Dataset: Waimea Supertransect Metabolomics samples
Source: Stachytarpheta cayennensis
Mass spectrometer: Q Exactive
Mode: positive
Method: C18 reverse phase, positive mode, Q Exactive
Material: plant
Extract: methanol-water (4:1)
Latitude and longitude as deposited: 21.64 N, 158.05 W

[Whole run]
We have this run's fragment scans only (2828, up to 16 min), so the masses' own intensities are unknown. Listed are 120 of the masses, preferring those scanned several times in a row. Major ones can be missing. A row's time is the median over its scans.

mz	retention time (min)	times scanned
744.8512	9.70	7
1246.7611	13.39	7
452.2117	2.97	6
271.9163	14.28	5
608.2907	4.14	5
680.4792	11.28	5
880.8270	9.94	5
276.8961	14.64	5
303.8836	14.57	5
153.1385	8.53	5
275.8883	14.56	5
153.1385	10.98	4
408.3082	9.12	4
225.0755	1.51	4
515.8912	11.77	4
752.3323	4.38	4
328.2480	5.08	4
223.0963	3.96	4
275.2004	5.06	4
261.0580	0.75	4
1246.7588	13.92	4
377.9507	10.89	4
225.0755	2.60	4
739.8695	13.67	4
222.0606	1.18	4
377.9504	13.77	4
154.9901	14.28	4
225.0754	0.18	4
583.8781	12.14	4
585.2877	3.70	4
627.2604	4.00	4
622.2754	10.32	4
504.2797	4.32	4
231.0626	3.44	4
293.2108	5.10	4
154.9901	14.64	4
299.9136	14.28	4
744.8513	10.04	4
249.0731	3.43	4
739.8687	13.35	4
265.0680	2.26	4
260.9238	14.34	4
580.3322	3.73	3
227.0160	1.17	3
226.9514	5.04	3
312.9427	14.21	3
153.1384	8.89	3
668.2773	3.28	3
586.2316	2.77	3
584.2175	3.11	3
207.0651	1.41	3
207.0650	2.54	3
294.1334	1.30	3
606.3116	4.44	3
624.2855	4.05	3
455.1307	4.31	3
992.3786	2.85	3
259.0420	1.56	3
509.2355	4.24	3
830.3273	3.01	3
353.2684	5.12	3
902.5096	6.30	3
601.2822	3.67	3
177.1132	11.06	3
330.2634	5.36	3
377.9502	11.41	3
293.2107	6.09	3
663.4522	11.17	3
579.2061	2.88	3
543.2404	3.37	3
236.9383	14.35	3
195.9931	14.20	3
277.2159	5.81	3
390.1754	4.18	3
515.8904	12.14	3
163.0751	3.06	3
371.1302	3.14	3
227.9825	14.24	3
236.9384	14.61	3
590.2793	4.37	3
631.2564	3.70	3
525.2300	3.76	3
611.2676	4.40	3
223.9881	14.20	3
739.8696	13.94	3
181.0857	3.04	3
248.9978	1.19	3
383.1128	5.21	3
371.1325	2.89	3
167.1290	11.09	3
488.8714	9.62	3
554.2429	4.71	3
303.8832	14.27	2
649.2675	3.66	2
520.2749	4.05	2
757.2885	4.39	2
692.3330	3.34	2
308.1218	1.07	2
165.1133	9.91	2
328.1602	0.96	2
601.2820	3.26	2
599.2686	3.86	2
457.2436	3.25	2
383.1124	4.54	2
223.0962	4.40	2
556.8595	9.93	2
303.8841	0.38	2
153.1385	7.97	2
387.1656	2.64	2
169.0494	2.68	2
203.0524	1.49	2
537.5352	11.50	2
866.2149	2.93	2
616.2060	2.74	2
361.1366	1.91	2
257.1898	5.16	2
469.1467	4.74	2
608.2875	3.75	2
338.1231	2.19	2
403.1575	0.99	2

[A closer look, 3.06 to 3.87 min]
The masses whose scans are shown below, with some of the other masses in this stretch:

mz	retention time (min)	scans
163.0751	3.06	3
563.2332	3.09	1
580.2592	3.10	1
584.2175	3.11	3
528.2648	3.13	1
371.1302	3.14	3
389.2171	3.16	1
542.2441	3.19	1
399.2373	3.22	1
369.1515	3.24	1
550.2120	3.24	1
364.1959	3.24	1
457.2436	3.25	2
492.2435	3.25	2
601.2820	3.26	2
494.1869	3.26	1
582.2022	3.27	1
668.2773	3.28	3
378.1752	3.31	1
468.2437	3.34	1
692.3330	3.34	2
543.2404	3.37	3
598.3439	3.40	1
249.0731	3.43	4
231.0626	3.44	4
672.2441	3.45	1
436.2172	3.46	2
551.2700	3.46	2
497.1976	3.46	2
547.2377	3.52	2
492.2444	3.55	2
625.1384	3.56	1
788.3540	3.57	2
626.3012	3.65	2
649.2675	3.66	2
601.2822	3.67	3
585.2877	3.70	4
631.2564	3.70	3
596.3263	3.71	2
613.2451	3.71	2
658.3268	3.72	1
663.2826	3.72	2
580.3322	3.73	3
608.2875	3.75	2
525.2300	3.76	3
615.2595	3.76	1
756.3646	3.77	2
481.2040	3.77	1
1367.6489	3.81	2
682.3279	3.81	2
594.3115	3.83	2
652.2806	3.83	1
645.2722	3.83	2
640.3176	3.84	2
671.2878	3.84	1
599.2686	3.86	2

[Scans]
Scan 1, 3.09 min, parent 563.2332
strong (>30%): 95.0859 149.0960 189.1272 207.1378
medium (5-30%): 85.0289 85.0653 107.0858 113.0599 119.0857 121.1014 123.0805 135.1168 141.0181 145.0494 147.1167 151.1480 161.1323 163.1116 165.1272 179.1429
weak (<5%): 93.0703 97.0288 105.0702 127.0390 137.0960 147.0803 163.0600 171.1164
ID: Composition C25H39O14+; not identified further. Estimated probability 0.98.
Peak formulas, by exact mass: 85.0289 C4H5O2+; 85.0653 C5H9O+; 95.0859 C7H11+; 107.0858 C8H11+; 113.0599 C6H9O2+; 119.0857 C9H11+; 121.1014 C9H13+; 123.0805 C8H11O+; 127.0390 C6H7O3+; 135.1168 C10H15+; 137.0960 C9H13O+; 141.0181 C6H5O4+; 145.0494 C6H9O4+; 147.1167 C11H15+; 149.0960 C10H13O+; 151.1480 C11H19+; 161.1323 C12H17+; 163.1116 C11H15O+; 165.1272 C11H17O+; 179.1429 C12H19O+; 189.1272 C13H17O+; 207.1378 C13H19O2+

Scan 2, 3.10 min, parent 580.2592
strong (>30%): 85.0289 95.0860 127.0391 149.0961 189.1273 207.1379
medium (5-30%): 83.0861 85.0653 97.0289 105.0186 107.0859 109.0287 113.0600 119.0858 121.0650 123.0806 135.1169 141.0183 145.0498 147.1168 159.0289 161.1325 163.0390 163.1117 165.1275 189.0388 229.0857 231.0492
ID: Ion formula probably C25H42NO14+. This ion alone may not settle the call. Estimated probability 0.71.
Peak formulas, by exact mass: 83.0861 C6H11+; 85.0289 C4H5O2+; 85.0653 C5H9O+; 95.0860 C7H11+; 97.0289 C5H5O2+; 105.0186 C3H5O4+; 107.0859 C8H11+; 109.0287 C6H5O2+; 113.0600 C6H9O2+; 119.0858 C9H11+; 121.0650 C8H9O+; 123.0806 C8H11O+; 127.0391 C6H7O3+; 135.1169 C10H15+; 141.0183 C6H5O4+; 145.0498 C6H9O4+; 147.1168 C11H15+; 149.0961 C10H13O+; 159.0289 C6H7O5+; 161.1325 C12H17+; 163.0390 C9H7O3+; 163.1117 C11H15O+; 165.1275 C11H17O+; 189.0388 C7H9O6+; 189.1273 C13H17O+; 207.1379 C13H19O2+; 229.0857 C14H13O3+

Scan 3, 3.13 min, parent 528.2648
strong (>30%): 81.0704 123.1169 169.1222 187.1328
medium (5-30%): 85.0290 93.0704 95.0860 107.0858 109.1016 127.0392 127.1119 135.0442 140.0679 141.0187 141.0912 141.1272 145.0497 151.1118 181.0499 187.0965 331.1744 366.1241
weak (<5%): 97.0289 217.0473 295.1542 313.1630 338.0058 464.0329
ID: C22H42NO13+; most likely C22H38O13 as [M+NH4]+. No structure assigned. Estimated probability 0.95.
Peak formulas, by exact mass: 81.0704 C6H9+; 85.0290 C4H5O2+; 93.0704 C7H9+; 95.0860 C7H11+; 97.0289 C5H5O2+; 107.0858 C8H11+; 109.1016 C8H13+; 123.1169 C9H15+; 127.0392 C6H7O3+; 127.1119 C8H15O+; 135.0442 C8H7O2+; 141.0187 C6H5O4+; 141.0912 C8H13O2+; 141.1272 C9H17O+; 145.0497 C6H9O4+; 151.1118 C10H15O+; 169.1222 C10H17O2+; 181.0499 C9H9O4+; 187.0965 C9H15O4+; 187.1328 C10H19O3+; 331.1744 C16H27O7+; 366.1241 C10H24NO13+

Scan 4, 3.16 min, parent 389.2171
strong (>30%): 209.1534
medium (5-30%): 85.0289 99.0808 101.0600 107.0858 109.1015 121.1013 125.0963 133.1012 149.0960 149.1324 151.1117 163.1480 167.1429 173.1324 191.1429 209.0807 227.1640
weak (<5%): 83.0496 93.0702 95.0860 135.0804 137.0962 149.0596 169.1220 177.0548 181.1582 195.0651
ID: C19H33O8+; most likely C19H32O8 as [M+H]+. No structure assigned. Estimated probability 0.95.
Peak formulas, by exact mass: 85.0289 C4H5O2+; 99.0808 C6H11O+; 101.0600 C5H9O2+; 107.0858 C8H11+; 109.1015 C8H13+; 121.1013 C9H13+; 125.0963 C8H13O+; 133.1012 C10H13+; 149.0960 C10H13O+; 149.1324 C11H17+; 151.1117 C10H15O+; 163.1480 C12H19+; 167.1429 C11H19O+; 169.1220 C10H17O2+; 173.1324 C13H17+; 177.0548 C10H9O3+; 191.1429 C13H19O+; 195.0651 C10H11O4+; 209.0807 C11H13O4+; 209.1534 C13H21O2+; 227.1640 C13H23O3+

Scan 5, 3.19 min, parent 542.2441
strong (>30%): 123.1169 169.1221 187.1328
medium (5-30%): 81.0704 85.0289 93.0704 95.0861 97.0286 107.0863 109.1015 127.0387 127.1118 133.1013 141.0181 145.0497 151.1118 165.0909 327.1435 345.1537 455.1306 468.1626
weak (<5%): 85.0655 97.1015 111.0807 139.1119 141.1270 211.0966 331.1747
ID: C22H40NO14+; most likely C22H36O14 as [M+NH4]+. No structure assigned. Estimated probability 0.97.
Peak formulas, by exact mass: 81.0704 C6H9+; 85.0289 C4H5O2+; 93.0704 C7H9+; 95.0861 C7H11+; 97.0286 C5H5O2+; 107.0863 C8H11+; 109.1015 C8H13+; 123.1169 C9H15+; 127.0387 C6H7O3+; 127.1118 C8H15O+; 133.1013 C10H13+; 139.1119 C9H15O+; 141.0181 C6H5O4+; 145.0497 C6H9O4+; 151.1118 C10H15O+; 165.0909 C10H13O2+; 169.1221 C10H17O2+; 187.1328 C10H19O3+; 211.0966 C11H15O4+; 331.1747 C16H27O7+; 345.1537 C16H25O8+

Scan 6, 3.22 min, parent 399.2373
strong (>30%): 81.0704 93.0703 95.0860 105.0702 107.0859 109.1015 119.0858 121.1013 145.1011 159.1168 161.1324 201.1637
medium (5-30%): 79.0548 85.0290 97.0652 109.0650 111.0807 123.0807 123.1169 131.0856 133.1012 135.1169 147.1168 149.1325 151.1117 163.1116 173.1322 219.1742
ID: C21H35O7+; most likely C21H34O7 as [M+H]+. No structure assigned. Estimated probability 0.76.
Peak formulas, by exact mass: 79.0548 C6H7+; 81.0704 C6H9+; 85.0290 C4H5O2+; 93.0703 C7H9+; 95.0860 C7H11+; 97.0652 C6H9O+; 105.0702 C8H9+; 107.0859 C8H11+; 109.0650 C7H9O+; 109.1015 C8H13+; 111.0807 C7H11O+; 119.0858 C9H11+; 121.1013 C9H13+; 123.0807 C8H11O+; 123.1169 C9H15+; 131.0856 C10H11+; 133.1012 C10H13+; 135.1169 C10H15+; 145.1011 C11H13+; 147.1168 C11H15+; 149.1325 C11H17+; 151.1117 C10H15O+; 159.1168 C12H15+; 161.1324 C12H17+; 163.1116 C11H15O+; 173.1322 C13H17+; 201.1637 C15H21+; 219.1742 C15H23O+

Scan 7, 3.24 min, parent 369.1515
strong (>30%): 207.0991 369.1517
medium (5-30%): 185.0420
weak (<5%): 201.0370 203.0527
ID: C16H26NaO8+; most likely C16H26O8 as [M+Na]+. No structure assigned. Estimated probability 1.00.
Peak formulas, by exact mass: 185.0420 C6H10NaO5+; 201.0370 C6H10NaO6+; 207.0991 C10H16NaO3+; 369.1517 precursor

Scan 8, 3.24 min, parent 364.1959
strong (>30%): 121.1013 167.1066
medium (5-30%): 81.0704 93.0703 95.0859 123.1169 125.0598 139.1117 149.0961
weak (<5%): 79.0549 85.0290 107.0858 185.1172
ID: Elutes with scan 7, and together they fit one molecule, C16H26O8, as [M+Na]+ there and [M+NH4]+ here. The ion is then C16H30NO8+.
Peak formulas, by exact mass: 81.0704 C6H9+; 93.0703 C7H9+; 95.0859 C7H11+; 107.0858 C8H11+; 121.1013 C9H13+; 123.1169 C9H15+; 125.0598 C7H9O2+; 139.1117 C9H15O+; 149.0961 C10H13O+; 167.1066 C10H15O2+

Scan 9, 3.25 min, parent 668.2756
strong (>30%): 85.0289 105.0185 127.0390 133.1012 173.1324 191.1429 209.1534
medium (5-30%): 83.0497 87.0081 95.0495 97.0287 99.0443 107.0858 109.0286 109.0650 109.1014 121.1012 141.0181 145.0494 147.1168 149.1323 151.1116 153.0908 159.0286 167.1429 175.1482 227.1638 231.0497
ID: C28H46NO17+; most likely C28H42O17 as [M+NH4]+. No structure assigned. Estimated probability 0.92.
Peak formulas, by exact mass: 83.0497 C5H7O+; 85.0289 C4H5O2+; 87.0081 C3H3O3+; 95.0495 C6H7O+; 97.0287 C5H5O2+; 99.0443 C5H7O2+; 105.0185 C3H5O4+; 107.0858 C8H11+; 109.0286 C6H5O2+; 109.0650 C7H9O+; 109.1014 C8H13+; 121.1012 C9H13+; 127.0390 C6H7O3+; 133.1012 C10H13+; 141.0181 C6H5O4+; 145.0494 C6H9O4+; 147.1168 C11H15+; 149.1323 C11H17+; 151.1116 C10H15O+; 153.0908 C9H13O2+; 159.0286 C6H7O5+; 167.1429 C11H19O+; 173.1324 C13H17+; 175.1482 C13H19+; 191.1429 C13H19O+; 209.1534 C13H21O2+; 227.1638 C13H23O3+; 231.0497 C9H11O7+

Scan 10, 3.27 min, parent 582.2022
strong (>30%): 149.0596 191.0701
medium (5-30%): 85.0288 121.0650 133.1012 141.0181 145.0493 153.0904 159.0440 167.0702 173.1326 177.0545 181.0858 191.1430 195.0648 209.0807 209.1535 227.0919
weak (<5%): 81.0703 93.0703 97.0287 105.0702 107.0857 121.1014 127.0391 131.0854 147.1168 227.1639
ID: Level 4: C23H32O16 | [M+NH4]+.
Peak formulas, by exact mass: 85.0288 C4H5O2+; 93.0703 C7H9+; 107.0857 C8H11+; 121.0650 C8H9O+; 127.0391 C6H7O3+; 133.1012 C10H13+; 141.0181 C6H5O4+; 145.0493 C6H9O4+; 149.0596 C9H9O2+; 153.0904 C9H13O2+; 159.0440 C10H7O2+; 167.0702 C9H11O3+; 173.1326 C13H17+; 177.0545 C10H9O3+; 181.0858 C10H13O3+; 191.0701 C11H11O3+; 191.1430 C13H19O+; 195.0648 C10H11O4+; 209.0807 C11H13O4+; 209.1535 C13H21O2+; 227.0919 C11H15O5+

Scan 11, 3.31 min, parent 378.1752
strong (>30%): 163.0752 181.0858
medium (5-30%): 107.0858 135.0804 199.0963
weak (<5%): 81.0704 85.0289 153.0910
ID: C16H28NO9+; most likely C16H24O9 as [M+NH4]+. No structure assigned. Estimated probability 1.00.
Peak formulas, by exact mass: 107.0858 C8H11+; 135.0804 C9H11O+; 163.0752 C10H11O2+; 181.0858 C10H13O3+; 199.0963 C10H15O4+

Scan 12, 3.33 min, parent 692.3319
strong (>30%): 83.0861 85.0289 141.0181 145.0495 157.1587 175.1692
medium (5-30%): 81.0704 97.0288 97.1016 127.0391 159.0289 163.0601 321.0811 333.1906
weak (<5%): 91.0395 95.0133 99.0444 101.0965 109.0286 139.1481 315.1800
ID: C28H54NO18+; most likely C28H50O18 as [M+NH4]+. No structure assigned. Estimated probability 0.98.
Peak formulas, by exact mass: 81.0704 C6H9+; 83.0861 C6H11+; 85.0289 C4H5O2+; 97.0288 C5H5O2+; 97.1016 C7H13+; 127.0391 C6H7O3+; 139.1481 C10H19+; 141.0181 C6H5O4+; 145.0495 C6H9O4+; 157.1587 C10H21O+; 159.0289 C6H7O5+; 163.0601 C6H11O5+; 175.1692 C10H23O2+; 321.0811 C12H17O10+; 333.1906 C16H29O7+

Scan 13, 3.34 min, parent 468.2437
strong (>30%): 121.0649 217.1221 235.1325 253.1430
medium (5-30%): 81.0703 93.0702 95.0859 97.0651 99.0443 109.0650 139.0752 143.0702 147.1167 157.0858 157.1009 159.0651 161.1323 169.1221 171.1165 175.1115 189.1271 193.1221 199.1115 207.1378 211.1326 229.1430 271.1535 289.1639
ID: Level 3: related to the [M+NH4]+ ion of Atractyloside A, CC(C)(OC1OC(CO)C(O)C(O)C1O)C1CCC(O)(CO)C2CC(=O)C(C)(O)C2C1, with +O -CH2 (+1.9793 Da). Likely C20H34O11, observed as [M+NH4]+. The formula is firmer than the structure.
Peak formulas, by exact mass: 81.0703 C6H9+; 93.0702 C7H9+; 95.0859 C7H11+; 97.0651 C6H9O+; 99.0443 C5H7O2+; 109.0650 C7H9O+; 121.0649 C8H9O+; 147.1167 C11H15+; 161.1323 C12H17+; 175.1115 C12H15O+; 189.1271 C13H17O+; 193.1221 C12H17O2+; 207.1378 C13H19O2+; 217.1221 C14H17O2+; 235.1325 C14H19O3+; 253.1430 C14H21O4+; 271.1535 C14H23O5+

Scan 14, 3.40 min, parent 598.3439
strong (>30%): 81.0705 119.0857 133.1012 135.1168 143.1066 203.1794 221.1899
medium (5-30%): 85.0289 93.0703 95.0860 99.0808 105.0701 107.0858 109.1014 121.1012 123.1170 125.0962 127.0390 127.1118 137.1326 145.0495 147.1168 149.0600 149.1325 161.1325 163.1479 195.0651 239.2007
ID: C27H52NO13+; most likely C27H48O13 as [M+NH4]+. No structure assigned. Estimated probability 0.99.
Peak formulas, by exact mass: 81.0705 C6H9+; 85.0289 C4H5O2+; 93.0703 C7H9+; 95.0860 C7H11+; 99.0808 C6H11O+; 105.0701 C8H9+; 107.0858 C8H11+; 109.1014 C8H13+; 119.0857 C9H11+; 121.1012 C9H13+; 123.1170 C9H15+; 125.0962 C8H13O+; 127.0390 C6H7O3+; 127.1118 C8H15O+; 133.1012 C10H13+; 135.1168 C10H15+; 137.1326 C10H17+; 143.1066 C8H15O2+; 145.0495 C6H9O4+; 147.1168 C11H15+; 149.0600 C9H9O2+; 149.1325 C11H17+; 161.1325 C12H17+; 163.1479 C12H19+; 195.0651 C10H11O4+; 203.1794 C15H23+; 221.1899 C15H25O+; 239.2007 C15H27O2+

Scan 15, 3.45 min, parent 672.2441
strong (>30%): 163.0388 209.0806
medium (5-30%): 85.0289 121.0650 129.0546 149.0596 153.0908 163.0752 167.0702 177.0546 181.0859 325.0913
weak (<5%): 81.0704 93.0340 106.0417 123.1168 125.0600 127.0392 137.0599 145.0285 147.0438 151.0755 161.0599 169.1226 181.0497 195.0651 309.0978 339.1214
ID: Fragments with one fitting formula: 129.0546 C6H9O3+, 121.0650 C8H9O+, 85.0289 C4H5O2+. Ranked ion formulas (unconfirmed): C37H38NO11+ 0.44; C25H42N3O18+ 0.11. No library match.

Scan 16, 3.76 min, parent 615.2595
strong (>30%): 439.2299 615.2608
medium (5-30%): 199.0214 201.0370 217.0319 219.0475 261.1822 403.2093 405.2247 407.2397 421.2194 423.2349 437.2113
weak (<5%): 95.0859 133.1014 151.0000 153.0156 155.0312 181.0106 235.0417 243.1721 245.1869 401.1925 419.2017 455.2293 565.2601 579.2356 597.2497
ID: Formula C27H32F2N10O5 ([M+H]+), rings plus double bonds: 16. No structure assigned.
Peak formulas, by exact mass: 243.1721 C10H20FN6+; 245.1869 C12H25N2O3+; 261.1822 C13H21N6+; 597.2497 C27H31F2N10O4+ (H2O lost); 615.2608 precursor

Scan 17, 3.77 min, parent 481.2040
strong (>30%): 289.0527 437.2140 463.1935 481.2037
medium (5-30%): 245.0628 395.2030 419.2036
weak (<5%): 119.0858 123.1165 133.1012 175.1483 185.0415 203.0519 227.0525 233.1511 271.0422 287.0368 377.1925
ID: C22H34NaO10+; most likely C22H34O10 as [M+Na]+. No structure assigned. Estimated probability 0.98.
Peak formulas, by exact mass: 119.0858 C9H11+; 175.1483 C13H19+; 233.1511 C13H22NaO2+; 245.0628 C8H14NaO7+; 289.0527 C9H14NaO9+; 395.2030 C19H32NaO7+ (C3H2O3 lost); 419.2036 C21H32NaO7+ (CH2O3 lost); 437.2140 C21H34NaO8+ (CO2 lost); 463.1935 C22H32NaO9+ (H2O lost); 481.2037 precursor
Candidates for C22H34O10 [M+Na]+, with the chance of each: CC1=CC(O)CC(C)(C)C1C=CC(C)OC1OC(COC(=O)CC(=O)O)C(O)C(O)C1O (in silico): 0.10; CC1=C(C=CC(C)O)C(C)(C)CC(OC2OC(COC(=O)CC(=O)O)C(O)C(O)C2O)C1 (in silico): 0.04; other: 0.86

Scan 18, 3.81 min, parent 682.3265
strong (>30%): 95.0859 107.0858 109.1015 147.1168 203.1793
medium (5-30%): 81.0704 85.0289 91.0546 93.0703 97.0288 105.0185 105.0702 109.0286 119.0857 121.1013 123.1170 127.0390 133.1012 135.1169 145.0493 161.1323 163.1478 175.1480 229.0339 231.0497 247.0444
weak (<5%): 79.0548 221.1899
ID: C30H52NO16+; most likely C30H48O16 as [M+NH4]+. No structure assigned. Estimated probability 0.93.
Peak formulas, by exact mass: 79.0548 C6H7+; 81.0704 C6H9+; 85.0289 C4H5O2+; 91.0546 C7H7+; 93.0703 C7H9+; 95.0859 C7H11+; 97.0288 C5H5O2+; 105.0185 C3H5O4+; 105.0702 C8H9+; 107.0858 C8H11+; 109.0286 C6H5O2+; 109.1015 C8H13+; 119.0857 C9H11+; 121.1013 C9H13+; 123.1170 C9H15+; 127.0390 C6H7O3+; 133.1012 C10H13+; 135.1169 C10H15+; 145.0493 C6H9O4+; 147.1168 C11H15+; 161.1323 C12H17+; 163.1478 C12H19+; 175.1480 C13H19+; 203.1793 C15H23+; 221.1899 C15H25O+; 229.0339 C9H9O7+; 231.0497 C9H11O7+; 247.0444 C9H11O8+

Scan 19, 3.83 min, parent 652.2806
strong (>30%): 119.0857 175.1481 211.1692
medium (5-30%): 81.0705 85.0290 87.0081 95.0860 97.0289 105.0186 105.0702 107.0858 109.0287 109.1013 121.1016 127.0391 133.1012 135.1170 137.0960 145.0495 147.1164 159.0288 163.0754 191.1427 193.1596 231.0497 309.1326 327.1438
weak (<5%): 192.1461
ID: C28H46NO16+; most likely C28H42O16 as [M+NH4]+. No structure assigned. Estimated probability 0.95.
Peak formulas, by exact mass: 81.0705 C6H9+; 85.0290 C4H5O2+; 87.0081 C3H3O3+; 95.0860 C7H11+; 97.0289 C5H5O2+; 105.0186 C3H5O4+; 105.0702 C8H9+; 107.0858 C8H11+; 109.0287 C6H5O2+; 109.1013 C8H13+; 119.0857 C9H11+; 121.1016 C9H13+; 127.0391 C6H7O3+; 133.1012 C10H13+; 135.1170 C10H15+; 137.0960 C9H13O+; 145.0495 C6H9O4+; 147.1164 C11H15+; 159.0288 C6H7O5+; 163.0754 C10H11O2+; 175.1481 C13H19+; 191.1427 C13H19O+; 193.1596 C13H21O+; 211.1692 C13H23O2+; 231.0497 C9H11O7+; 309.1326 C16H21O6+; 327.1438 C16H23O7+

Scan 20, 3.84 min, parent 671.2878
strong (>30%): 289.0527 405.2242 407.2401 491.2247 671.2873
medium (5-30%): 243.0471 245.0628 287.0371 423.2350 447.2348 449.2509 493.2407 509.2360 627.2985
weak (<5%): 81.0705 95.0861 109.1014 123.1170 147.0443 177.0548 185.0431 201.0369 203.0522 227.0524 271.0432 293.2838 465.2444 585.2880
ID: C30H48NaO15+; most likely C30H48O15 as [M+Na]+. No structure assigned. Estimated probability 0.98.
Peak formulas, by exact mass: 81.0705 C6H9+; 95.0861 C7H11+; 147.0443 C9H7O2+; 177.0548 C10H9O3+; 201.0369 C6H10NaO6+; 203.0522 C6H12NaO6+; 227.0524 C8H12NaO6+; 243.0471 C8H12NaO7+; 245.0628 C8H14NaO7+; 287.0371 C9H12NaO9+; 289.0527 C9H14NaO9+; 405.2242 C21H34NaO6+; 407.2401 C21H36NaO6+; 423.2350 C21H36NaO7+; 447.2348 C23H36NaO7+; 449.2509 C23H38NaO7+; 491.2247 C24H36NaO9+; 493.2407 C24H38NaO9+; 509.2360 C24H38NaO10+; 585.2880 C27H46NaO12+ (C3H2O3 lost); 627.2985 C29H48NaO13+ (CO2 lost); 671.2873 precursor

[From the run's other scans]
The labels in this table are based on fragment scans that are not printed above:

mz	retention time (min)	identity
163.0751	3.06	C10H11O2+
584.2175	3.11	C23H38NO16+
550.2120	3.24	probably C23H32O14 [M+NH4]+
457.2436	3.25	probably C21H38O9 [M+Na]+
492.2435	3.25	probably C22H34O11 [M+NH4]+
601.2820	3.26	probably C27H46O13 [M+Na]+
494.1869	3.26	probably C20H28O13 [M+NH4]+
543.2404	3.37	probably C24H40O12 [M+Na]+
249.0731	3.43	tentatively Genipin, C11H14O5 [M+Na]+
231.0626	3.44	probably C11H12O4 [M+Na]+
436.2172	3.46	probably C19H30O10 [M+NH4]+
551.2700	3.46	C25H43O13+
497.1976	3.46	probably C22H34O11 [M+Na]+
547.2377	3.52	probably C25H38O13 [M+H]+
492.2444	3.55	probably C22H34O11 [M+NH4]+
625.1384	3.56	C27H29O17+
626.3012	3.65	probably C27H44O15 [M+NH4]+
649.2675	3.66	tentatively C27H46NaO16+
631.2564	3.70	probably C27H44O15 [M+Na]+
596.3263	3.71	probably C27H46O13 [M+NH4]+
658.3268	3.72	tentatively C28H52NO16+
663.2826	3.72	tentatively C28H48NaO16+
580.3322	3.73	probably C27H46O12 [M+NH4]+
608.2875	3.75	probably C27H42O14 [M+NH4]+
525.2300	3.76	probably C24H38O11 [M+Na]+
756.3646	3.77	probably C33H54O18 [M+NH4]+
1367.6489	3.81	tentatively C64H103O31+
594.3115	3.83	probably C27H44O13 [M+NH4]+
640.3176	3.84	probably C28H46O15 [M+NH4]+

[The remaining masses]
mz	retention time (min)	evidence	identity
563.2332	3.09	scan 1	C25H39O14+
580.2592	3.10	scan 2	tentatively C25H42NO14+
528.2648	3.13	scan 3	probably C22H38O13 [M+NH4]+
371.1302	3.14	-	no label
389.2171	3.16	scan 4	probably C19H32O8 [M+H]+
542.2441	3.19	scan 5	probably C22H36O14 [M+NH4]+
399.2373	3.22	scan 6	probably C21H34O7 [M+H]+
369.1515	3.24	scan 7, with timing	probably [M+Na]+ of the molecule that gives 364.1959 (C16H26O8)
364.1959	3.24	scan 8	probably C16H26O8 [M+NH4]+
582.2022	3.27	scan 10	probably C23H32O16 [M+NH4]+
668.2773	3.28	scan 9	probably C28H42O17 [M+NH4]+
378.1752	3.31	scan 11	probably C16H24O9 [M+NH4]+
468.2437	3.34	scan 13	probably C20H34O11 [M+NH4]+
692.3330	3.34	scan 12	probably C28H50O18 [M+NH4]+
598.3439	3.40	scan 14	probably C27H48O13 [M+NH4]+
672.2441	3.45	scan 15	no label
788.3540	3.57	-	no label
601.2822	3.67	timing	probably [M+Na]+ of the molecule that gives 596.3263 (C27H46O13)
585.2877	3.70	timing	probably [M+Na]+ of the molecule that gives 580.3322 (C27H46O12)
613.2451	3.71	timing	probably [M+Na]+ of the molecule that gives 608.2875 (C27H42O14)
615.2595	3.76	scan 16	probably C27H32F2N10O5 [M+H]+
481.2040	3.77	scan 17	probably C22H34O10 [M+Na]+
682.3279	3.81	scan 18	probably C30H48O16 [M+NH4]+
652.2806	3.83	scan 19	probably C28H42O16 [M+NH4]+
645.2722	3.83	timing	probably [M+Na]+ of the molecule that gives 640.3176 (C28H46O15)
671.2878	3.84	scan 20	probably C30H48O15 [M+Na]+
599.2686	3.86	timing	probably [M+Na]+ of the molecule that gives 594.3115 (C27H44O13)

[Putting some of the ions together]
- At 3.24 min, 2 masses probably come from one molecule, C16H26O8: 364.1959 [M+NH4]+ and 369.1515 [M+Na]+.
- At 3.71 min, 2 masses probably come from one molecule, C27H46O13: 596.3263 [M+NH4]+ and 601.2822 [M+Na]+.
- At 3.73 min, 2 masses probably come from one molecule, C27H46O12: 580.3322 [M+NH4]+ and 585.2877 [M+Na]+.
- At 3.75 min, 2 masses probably come from one molecule, C27H42O14: 608.2875 [M+NH4]+ and 613.2451 [M+Na]+.
- At 3.83 min, 2 masses probably come from one molecule, C27H44O13: 594.3115 [M+NH4]+ and 599.2686 [M+Na]+.
- At 3.84 min, 2 masses probably come from one molecule, C28H46O15: 640.3176 [M+NH4]+ and 645.2722 [M+Na]+.